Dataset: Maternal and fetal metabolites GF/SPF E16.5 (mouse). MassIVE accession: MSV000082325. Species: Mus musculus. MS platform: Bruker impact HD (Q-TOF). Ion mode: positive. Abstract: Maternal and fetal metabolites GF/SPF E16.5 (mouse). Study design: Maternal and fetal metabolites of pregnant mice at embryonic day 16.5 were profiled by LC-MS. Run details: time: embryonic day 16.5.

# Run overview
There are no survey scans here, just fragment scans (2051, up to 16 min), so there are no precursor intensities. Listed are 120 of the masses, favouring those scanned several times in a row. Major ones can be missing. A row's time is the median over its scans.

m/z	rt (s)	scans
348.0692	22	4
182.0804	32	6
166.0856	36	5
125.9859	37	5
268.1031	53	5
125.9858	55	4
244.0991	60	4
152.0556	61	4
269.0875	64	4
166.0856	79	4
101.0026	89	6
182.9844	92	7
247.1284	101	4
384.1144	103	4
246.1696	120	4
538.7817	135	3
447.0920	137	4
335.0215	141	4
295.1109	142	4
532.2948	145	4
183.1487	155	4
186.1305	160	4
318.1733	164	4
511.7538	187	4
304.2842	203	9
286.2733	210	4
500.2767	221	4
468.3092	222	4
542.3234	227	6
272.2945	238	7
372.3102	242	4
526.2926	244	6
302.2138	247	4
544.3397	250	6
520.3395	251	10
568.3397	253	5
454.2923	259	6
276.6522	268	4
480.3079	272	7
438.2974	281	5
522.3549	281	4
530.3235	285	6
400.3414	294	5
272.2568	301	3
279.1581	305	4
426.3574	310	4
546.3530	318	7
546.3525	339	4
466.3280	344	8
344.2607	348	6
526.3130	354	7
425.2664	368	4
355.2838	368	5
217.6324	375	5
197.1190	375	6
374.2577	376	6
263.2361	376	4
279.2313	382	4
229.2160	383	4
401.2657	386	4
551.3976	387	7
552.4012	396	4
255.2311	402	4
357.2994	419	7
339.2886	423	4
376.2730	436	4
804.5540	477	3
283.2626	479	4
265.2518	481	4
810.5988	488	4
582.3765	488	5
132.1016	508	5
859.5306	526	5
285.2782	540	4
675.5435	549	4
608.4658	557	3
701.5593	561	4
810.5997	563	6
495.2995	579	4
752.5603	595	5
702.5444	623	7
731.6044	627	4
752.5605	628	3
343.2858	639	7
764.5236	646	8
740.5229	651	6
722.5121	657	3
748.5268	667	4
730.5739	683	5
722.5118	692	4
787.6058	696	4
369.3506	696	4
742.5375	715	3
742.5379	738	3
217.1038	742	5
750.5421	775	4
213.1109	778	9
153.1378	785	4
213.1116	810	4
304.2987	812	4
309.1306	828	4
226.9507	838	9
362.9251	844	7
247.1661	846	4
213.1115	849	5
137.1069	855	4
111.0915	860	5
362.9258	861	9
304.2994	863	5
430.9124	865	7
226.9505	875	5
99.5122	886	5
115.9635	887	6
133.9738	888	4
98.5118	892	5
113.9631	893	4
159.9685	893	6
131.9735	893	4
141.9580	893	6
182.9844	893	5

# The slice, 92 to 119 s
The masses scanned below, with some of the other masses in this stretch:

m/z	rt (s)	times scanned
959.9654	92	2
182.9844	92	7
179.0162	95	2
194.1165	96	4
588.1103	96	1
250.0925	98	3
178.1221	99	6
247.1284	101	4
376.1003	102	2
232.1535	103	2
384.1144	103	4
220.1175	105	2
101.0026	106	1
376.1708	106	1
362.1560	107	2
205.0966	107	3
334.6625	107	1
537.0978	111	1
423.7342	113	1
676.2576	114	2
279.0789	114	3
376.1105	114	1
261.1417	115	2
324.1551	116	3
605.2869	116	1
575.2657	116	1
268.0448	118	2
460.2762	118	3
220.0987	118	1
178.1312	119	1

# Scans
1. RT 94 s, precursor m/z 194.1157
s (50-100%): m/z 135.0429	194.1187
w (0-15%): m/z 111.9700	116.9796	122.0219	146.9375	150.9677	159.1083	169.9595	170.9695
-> Losses from the precursor: C3H9N to 135.0429.

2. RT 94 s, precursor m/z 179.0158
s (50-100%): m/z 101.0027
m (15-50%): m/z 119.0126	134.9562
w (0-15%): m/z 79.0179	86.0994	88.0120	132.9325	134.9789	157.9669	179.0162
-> Best ion formula, uncertain: C4H12NaO2S2+. Another ion of the same compound would help confirm this.
Assigned peaks:
101.0027: C2H6NaOS+ loss of C2H6OS
179.0162: precursor

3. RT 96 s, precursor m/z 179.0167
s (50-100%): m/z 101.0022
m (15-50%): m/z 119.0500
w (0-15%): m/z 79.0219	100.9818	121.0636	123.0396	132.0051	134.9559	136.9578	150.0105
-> Ion formula C4H12NaO2S2+; adduct and structure open. Another ion of the same compound would help confirm this.
Assigned peaks:
79.0219: C2H7OS+ loss of C2H5NaOS
101.0022: C2H6NaOS+ loss of C2H6OS

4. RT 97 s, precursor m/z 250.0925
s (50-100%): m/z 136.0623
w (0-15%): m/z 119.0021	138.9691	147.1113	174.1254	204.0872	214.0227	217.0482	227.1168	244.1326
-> By mass alone: 147.1113 C6H15N2O2+. Tentative formulas, best first: C10H12N5O3+, score 0.12.

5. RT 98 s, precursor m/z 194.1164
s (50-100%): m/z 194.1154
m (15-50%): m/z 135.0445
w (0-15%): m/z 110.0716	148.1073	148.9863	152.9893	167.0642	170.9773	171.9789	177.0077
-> Best ion formula, uncertain: C11H16NO2+.

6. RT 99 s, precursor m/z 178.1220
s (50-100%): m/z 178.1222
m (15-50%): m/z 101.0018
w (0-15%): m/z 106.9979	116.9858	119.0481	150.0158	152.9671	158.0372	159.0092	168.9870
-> Ion formula C11H16NO+; adduct and structure open. This scan alone may not settle the call.

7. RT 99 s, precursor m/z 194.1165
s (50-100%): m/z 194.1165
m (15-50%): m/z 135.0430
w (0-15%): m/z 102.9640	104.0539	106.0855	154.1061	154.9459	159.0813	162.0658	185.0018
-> Likely formula C11H15NO2 ([M+H]+, ion C11H16NO2+).

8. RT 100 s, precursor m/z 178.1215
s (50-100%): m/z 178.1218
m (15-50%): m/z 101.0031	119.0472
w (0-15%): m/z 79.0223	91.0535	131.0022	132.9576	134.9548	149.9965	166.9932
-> Ion formula C11H16NO+; adduct and structure open. This scan alone may not settle the call.

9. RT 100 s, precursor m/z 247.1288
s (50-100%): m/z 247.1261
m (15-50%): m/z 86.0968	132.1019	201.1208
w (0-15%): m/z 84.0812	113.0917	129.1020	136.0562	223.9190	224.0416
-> Likely formula C10H18N2O5 ([M+H]+, ion C10H19N2O5+).

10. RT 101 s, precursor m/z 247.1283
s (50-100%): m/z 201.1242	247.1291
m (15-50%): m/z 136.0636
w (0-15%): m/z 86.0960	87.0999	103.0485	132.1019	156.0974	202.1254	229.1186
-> Best ion formula, uncertain: C10H19N2O5+.

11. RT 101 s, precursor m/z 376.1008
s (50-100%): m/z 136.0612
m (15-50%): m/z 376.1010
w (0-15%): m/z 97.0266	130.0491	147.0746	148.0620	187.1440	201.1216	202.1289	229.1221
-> By mass alone: 130.0491 C5H8NO3+.

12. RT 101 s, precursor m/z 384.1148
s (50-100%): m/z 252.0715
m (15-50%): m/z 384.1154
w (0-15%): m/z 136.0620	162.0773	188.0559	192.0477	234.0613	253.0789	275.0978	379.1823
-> [M+H]+ of C14H17N5O8. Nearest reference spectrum S-N6-succinyladenosine, O=C(O)CC(Nc1ncnc2c1ncn2C1OC(CO)C(O)C1O)C(=O)O; the fit is partial, so an isomer is as likely.
Assigned peaks:
136.0620: C5H6N5+
162.0773: C7H8N5+
252.0715: C9H10N5O4+ loss of C5H8O4
384.1154: precursor

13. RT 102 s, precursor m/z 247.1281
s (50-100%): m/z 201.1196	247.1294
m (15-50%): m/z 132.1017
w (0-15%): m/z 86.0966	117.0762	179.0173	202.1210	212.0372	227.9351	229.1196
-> Best ion formula, uncertain: C10H19N2O5+.

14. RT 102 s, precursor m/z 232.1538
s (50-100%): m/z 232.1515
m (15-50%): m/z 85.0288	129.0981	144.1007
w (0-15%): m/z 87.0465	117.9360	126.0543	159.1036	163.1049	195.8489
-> Ion formula C11H22NO4+; adduct and structure open.

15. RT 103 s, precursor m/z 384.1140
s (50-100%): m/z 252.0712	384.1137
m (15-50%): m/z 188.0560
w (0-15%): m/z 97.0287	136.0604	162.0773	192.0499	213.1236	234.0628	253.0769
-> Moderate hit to S-N6-succinyladenosine, O=C(O)CC(Nc1ncnc2c1ncn2C1OC(CO)C(O)C1O)C(=O)O; C14H17N5O8 as [M+H]+. The formula is firmer than the structure.
Assigned peaks:
97.0287: C5H5O2+
162.0773: C7H8N5+
252.0712: C9H10N5O4+ loss of C5H8O4
384.1137: precursor

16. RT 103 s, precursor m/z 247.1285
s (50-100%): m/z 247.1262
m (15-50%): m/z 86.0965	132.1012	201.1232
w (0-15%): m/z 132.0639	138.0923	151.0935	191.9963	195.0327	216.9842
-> Likely formula C10H18N2O5 ([M+H]+, ion C10H19N2O5+).

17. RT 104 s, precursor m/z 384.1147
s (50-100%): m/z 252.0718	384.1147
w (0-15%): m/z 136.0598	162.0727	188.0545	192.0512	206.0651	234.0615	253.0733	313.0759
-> Level 3: C14H17N5O8 | [M+H]+ | S-N6-succinyladenosine or isomer | O=C(O)CC(Nc1ncnc2c1ncn2C1OC(CO)C(O)C1O)C(=O)O.
Assigned peaks:
136.0598: C4H10NO4+
192.0512: C7H6N5O2+ loss of C7H12O6
252.0718: C9H10N5O4+ loss of C5H8O4
384.1147: precursor

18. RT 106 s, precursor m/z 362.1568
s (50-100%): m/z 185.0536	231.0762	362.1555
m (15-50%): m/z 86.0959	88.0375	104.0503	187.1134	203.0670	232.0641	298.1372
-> By mass alone: 86.0959 C5H12N+.

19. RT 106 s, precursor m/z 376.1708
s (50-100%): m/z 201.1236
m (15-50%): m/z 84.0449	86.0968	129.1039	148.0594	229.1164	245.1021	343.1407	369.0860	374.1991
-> By mass alone: 86.0968 C5H12N+, 84.0449 C4H6NO+.

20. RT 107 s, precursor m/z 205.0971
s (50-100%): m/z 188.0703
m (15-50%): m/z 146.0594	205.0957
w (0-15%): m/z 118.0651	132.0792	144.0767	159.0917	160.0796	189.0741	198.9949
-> [M+H]+ of C11H12N2O2, probably Tryptophan, NC(Cc1c[nH]c2ccccc12)C(=O)O.
Assigned peaks:
118.0651: C8H8N+ (*c1c[nH]c2ccccc12)
132.0792: C9H10N+ (*Cc1c[nH]c2ccccc12)
146.0594: C9H8NO+ loss of C2H5NO
159.0917: C10H11N2+ tryptophan immonium
188.0703: C11H10NO2+ loss of NH3
205.0957: precursor
Candidates for C11H12N2O2 [M+H]+, with the chance of each:
Tryptophan, NC(Cc1c[nH]c2ccccc12)C(=O)O (0.81)
not listed (0.19)

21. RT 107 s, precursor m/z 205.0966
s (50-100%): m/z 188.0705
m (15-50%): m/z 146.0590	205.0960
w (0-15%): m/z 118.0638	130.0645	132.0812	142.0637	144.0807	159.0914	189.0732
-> [M+H]+ of Tryptophan (C11H12N2O2); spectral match. NC(Cc1c[nH]c2ccccc12)C(=O)O The spectrum does not separate it from O=C(O)CNCc1c[nH]c2ccccc12.
Assigned peaks:
118.0638: C8H8N+ loss of C3H5NO2
130.0645: C9H8N+ loss of C2H5NO2
132.0812: C9H10N+ loss of C2H3NO2
142.0637: C10H8N+ loss of CH5NO2
144.0807: C10H10N+ loss of CH3NO2
146.0590: C9H8NO+ loss of C2H5NO
159.0914: C10H11N2+ loss of CH2O2
188.0705: C11H10NO2+ loss of NH3
205.0960: precursor

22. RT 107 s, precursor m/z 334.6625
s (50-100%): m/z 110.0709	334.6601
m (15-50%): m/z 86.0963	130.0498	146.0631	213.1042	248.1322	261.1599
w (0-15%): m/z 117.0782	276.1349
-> By mass alone: 130.0498 C5H8NO3+, 86.0963 C5H12N+.

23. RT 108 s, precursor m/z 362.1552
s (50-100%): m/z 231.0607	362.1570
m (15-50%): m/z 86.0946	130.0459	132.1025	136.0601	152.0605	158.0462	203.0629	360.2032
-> By mass alone: 132.1025 C6H14NO2+.

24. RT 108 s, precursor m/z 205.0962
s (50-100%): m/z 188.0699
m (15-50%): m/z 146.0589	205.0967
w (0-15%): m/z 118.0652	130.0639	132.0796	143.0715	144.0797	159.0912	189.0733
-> [M+H]+ of Tryptophan (C11H12N2O2); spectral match. NC(Cc1c[nH]c2ccccc12)C(=O)O Could also be O=C(O)CNCc1c[nH]c2ccccc12.
Assigned peaks:
118.0652: C8H8N+ loss of C3H5NO2
132.0796: C9H10N+ loss of C2H3NO2
144.0797: C10H10N+ loss of CH3NO2
146.0589: C9H8NO+ loss of C2H5NO
159.0912: C10H11N2+ loss of CH2O2
188.0699: C11H10NO2+ loss of NH3
205.0967: precursor

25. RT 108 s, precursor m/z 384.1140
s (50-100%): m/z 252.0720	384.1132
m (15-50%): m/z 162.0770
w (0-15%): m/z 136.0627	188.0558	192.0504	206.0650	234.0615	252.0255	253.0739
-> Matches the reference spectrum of S-N6-succinyladenosine. Formula C14H17N5O8, ion [M+H]+, structure O=C(O)CC(Nc1ncnc2c1ncn2C1OC(CO)C(O)C1O)C(=O)O. Stereochemistry is not determined.
Assigned peaks:
162.0770: C7H8N5+
252.0720: C9H10N5O4+ (*n1cnc2c(NC(CC(=O)O)C(=O)O)ncnc21)
384.1132: precursor

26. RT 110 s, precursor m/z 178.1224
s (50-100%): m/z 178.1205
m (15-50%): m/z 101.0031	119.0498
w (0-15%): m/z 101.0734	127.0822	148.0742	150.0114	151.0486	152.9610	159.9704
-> Likely formula C11H15NO ([M+H]+, ion C11H16NO+).

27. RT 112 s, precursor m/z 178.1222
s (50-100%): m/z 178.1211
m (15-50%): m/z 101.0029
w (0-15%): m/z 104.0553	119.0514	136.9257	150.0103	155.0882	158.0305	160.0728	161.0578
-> Best ion formula, uncertain: C11H16NO+. This scan alone may not settle the call.

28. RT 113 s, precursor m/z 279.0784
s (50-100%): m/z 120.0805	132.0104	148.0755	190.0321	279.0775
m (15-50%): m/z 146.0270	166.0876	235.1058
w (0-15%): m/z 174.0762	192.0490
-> Tentatively O=C(O)C1CSC(Cc2c[nH]c3ccc(O)cc23)N1 (C13H14N2O3S, [M+H]+). Likely class: Carboxylic acids and derivatives.
Assigned peaks:
120.0805: C8H10N+ loss of C5H5NO3S
132.0104: C4H6NO2S+ loss of C9H9NO
146.0270: C5H8NO2S+ loss of C8H7NO
148.0755: C9H10NO+ loss of C4H5NO2S
190.0321: C10H8NOS+ loss of C3H7NO2
235.1058: C12H15N2O3+ loss of CS
279.0775: precursor
Candidates for C13H14N2O3S [M+H]+, with the chance of each:
O=C(O)C1CSC(Cc2c[nH]c3ccc(O)cc23)N1 (0.63)
not listed (0.37)

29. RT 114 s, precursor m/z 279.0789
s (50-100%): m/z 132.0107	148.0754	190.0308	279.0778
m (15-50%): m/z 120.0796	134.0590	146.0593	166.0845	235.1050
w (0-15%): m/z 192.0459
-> Tentatively O=C(O)C1CSC(Cc2c[nH]c3ccc(O)cc23)N1 (C13H14N2O3S, [M+H]+).
Assigned peaks:
120.0796: C8H10N+ loss of C5H5NO3S
132.0107: C4H6NO2S+ loss of C9H9NO
134.0590: C8H8NO+ loss of C5H7NO2S
146.0593: C9H8NO+ loss of C4H7NO2S
148.0754: C9H10NO+ loss of C4H5NO2S
166.0845: C9H12NO2+ loss of C4H3NOS
190.0308: C10H8NOS+ loss of C3H7NO2
192.0459: C10H10NOS+ loss of C3H5NO2
235.1050: C12H15N2O3+ loss of CS
279.0778: precursor
Candidates for C13H14N2O3S [M+H]+, with the chance of each:
O=C(O)C1CSC(Cc2c[nH]c3ccc(O)cc23)N1 (0.65)
not listed (0.35)

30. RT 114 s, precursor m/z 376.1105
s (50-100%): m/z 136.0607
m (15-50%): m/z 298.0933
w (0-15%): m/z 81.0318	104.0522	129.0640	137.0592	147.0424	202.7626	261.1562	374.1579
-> No annotation.

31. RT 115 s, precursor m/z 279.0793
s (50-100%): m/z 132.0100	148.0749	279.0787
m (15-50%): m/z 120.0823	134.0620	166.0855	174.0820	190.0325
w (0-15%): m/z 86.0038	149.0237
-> Tentatively O=C(O)C1CSC(Cc2c[nH]c3ccc(O)cc23)N1 (C13H14N2O3S, [M+H]+).
Assigned peaks:
132.0100: C4H6NO2S+ loss of C9H9NO
148.0749: C9H10NO+ loss of C4H5NO2S
149.0237: C8H5O3+ loss of C5H10N2S
166.0855: C9H12NO2+ loss of C4H3NOS
190.0325: C10H8NOS+ loss of C3H7NO2
279.0787: precursor
Candidates for C13H14N2O3S [M+H]+, with the chance of each:
O=C(O)C1CSC(Cc2c[nH]c3ccc(O)cc23)N1 (0.65)
not listed (0.35)

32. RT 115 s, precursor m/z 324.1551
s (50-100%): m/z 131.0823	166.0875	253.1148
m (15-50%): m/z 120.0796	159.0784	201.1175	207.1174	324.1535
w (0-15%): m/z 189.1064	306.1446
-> Best ion formula, uncertain: C15H22N3O5+.

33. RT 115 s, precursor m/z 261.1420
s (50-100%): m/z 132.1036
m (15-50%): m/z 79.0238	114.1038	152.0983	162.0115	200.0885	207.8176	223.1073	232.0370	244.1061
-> Unknown.

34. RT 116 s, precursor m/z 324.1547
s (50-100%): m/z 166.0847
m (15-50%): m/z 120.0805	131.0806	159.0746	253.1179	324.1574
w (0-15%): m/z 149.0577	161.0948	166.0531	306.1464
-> Likely Ala-Ser-Phe, CC(N)C(=O)NC(CO)C(=O)NC(Cc1ccccc1)C(=O)O or a close isomer (C15H21N3O5, [M+H]+).
Assigned peaks:
120.0805: C8H10N+
131.0806: C5H11N2O2+ loss of C10H11NO3
159.0746: C6H11N2O3+ loss of C9H11NO2
161.0948: C11H13O+ loss of C4H9N3O4
166.0847: C9H12NO2+ loss of C6H10N2O3
253.1179: C12H17N2O4+ loss of C3H5NO
324.1574: precursor

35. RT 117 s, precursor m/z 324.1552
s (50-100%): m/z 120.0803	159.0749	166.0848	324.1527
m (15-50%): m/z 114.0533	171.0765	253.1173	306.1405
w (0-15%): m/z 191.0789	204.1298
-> Best ion formula, uncertain: C15H22N3O5+.
Assigned peaks:
114.0533: C5H8NO2+
120.0803: C8H10N+
159.0749: C6H11N2O3+ loss of C9H11NO2
166.0848: C9H12NO2+ loss of C6H10N2O3
171.0765: C7H11N2O3+ loss of C8H11NO2
253.1173: C12H17N2O4+ loss of C3H5NO
324.1527: precursor
Candidates for C15H21N3O5 [M+H]+, with the chance of each:
Ala-Ser-Phe, CC(N)C(=O)NC(CO)C(=O)NC(Cc1ccccc1)C(=O)O (0.21)
Ser-Ala-Phe, CC(NC(=O)C(N)CO)C(=O)NC(Cc1ccccc1)C(=O)O (0.15)
Gly-Thr-Phe, CC(O)C(NC(=O)CN)C(=O)NC(Cc1ccccc1)C(=O)O (0.06)
Thr-Gly-Phe, CC(O)C(N)C(=O)NCC(=O)NC(Cc1ccccc1)C(=O)O (0.05)
not listed (0.53)

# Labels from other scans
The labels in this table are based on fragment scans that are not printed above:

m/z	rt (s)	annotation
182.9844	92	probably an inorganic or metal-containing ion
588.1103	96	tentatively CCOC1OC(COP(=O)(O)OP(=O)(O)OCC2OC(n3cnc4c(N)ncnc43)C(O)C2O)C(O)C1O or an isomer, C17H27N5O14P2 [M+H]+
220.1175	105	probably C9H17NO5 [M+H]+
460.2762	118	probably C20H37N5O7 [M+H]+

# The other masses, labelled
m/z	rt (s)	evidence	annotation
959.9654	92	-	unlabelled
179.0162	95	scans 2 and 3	tentatively C4H12NaO2S2+
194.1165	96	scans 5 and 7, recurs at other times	probably C11H15NO2 [M+H]+ (perhaps background, or a peak's tail)
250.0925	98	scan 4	unlabelled
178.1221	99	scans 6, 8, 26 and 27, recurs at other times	probably C11H15NO [M+H]+ (perhaps background, or a peak's tail)
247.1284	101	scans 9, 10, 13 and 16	probably C10H18N2O5 [M+H]+
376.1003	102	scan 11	unlabelled
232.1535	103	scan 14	probably C11H22NO4+
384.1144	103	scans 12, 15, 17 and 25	putatively S-N6-succinyladenosine, C14H17N5O8 [M+H]+
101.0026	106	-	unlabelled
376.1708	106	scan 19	unlabelled
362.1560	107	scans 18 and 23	unlabelled
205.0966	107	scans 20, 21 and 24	likely Tryptophan, C11H12N2O2 [M+H]+
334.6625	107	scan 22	unlabelled
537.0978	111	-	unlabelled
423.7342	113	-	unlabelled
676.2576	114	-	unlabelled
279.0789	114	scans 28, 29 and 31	tentatively O=C(O)C1CSC(Cc2c[nH]c3ccc(O)cc23)N1, C13H14N2O3S [M+H]+
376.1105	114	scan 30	unlabelled
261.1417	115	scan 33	unlabelled
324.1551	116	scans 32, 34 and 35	likely Ala-Ser-Phe or an isomer, C15H21N3O5 [M+H]+
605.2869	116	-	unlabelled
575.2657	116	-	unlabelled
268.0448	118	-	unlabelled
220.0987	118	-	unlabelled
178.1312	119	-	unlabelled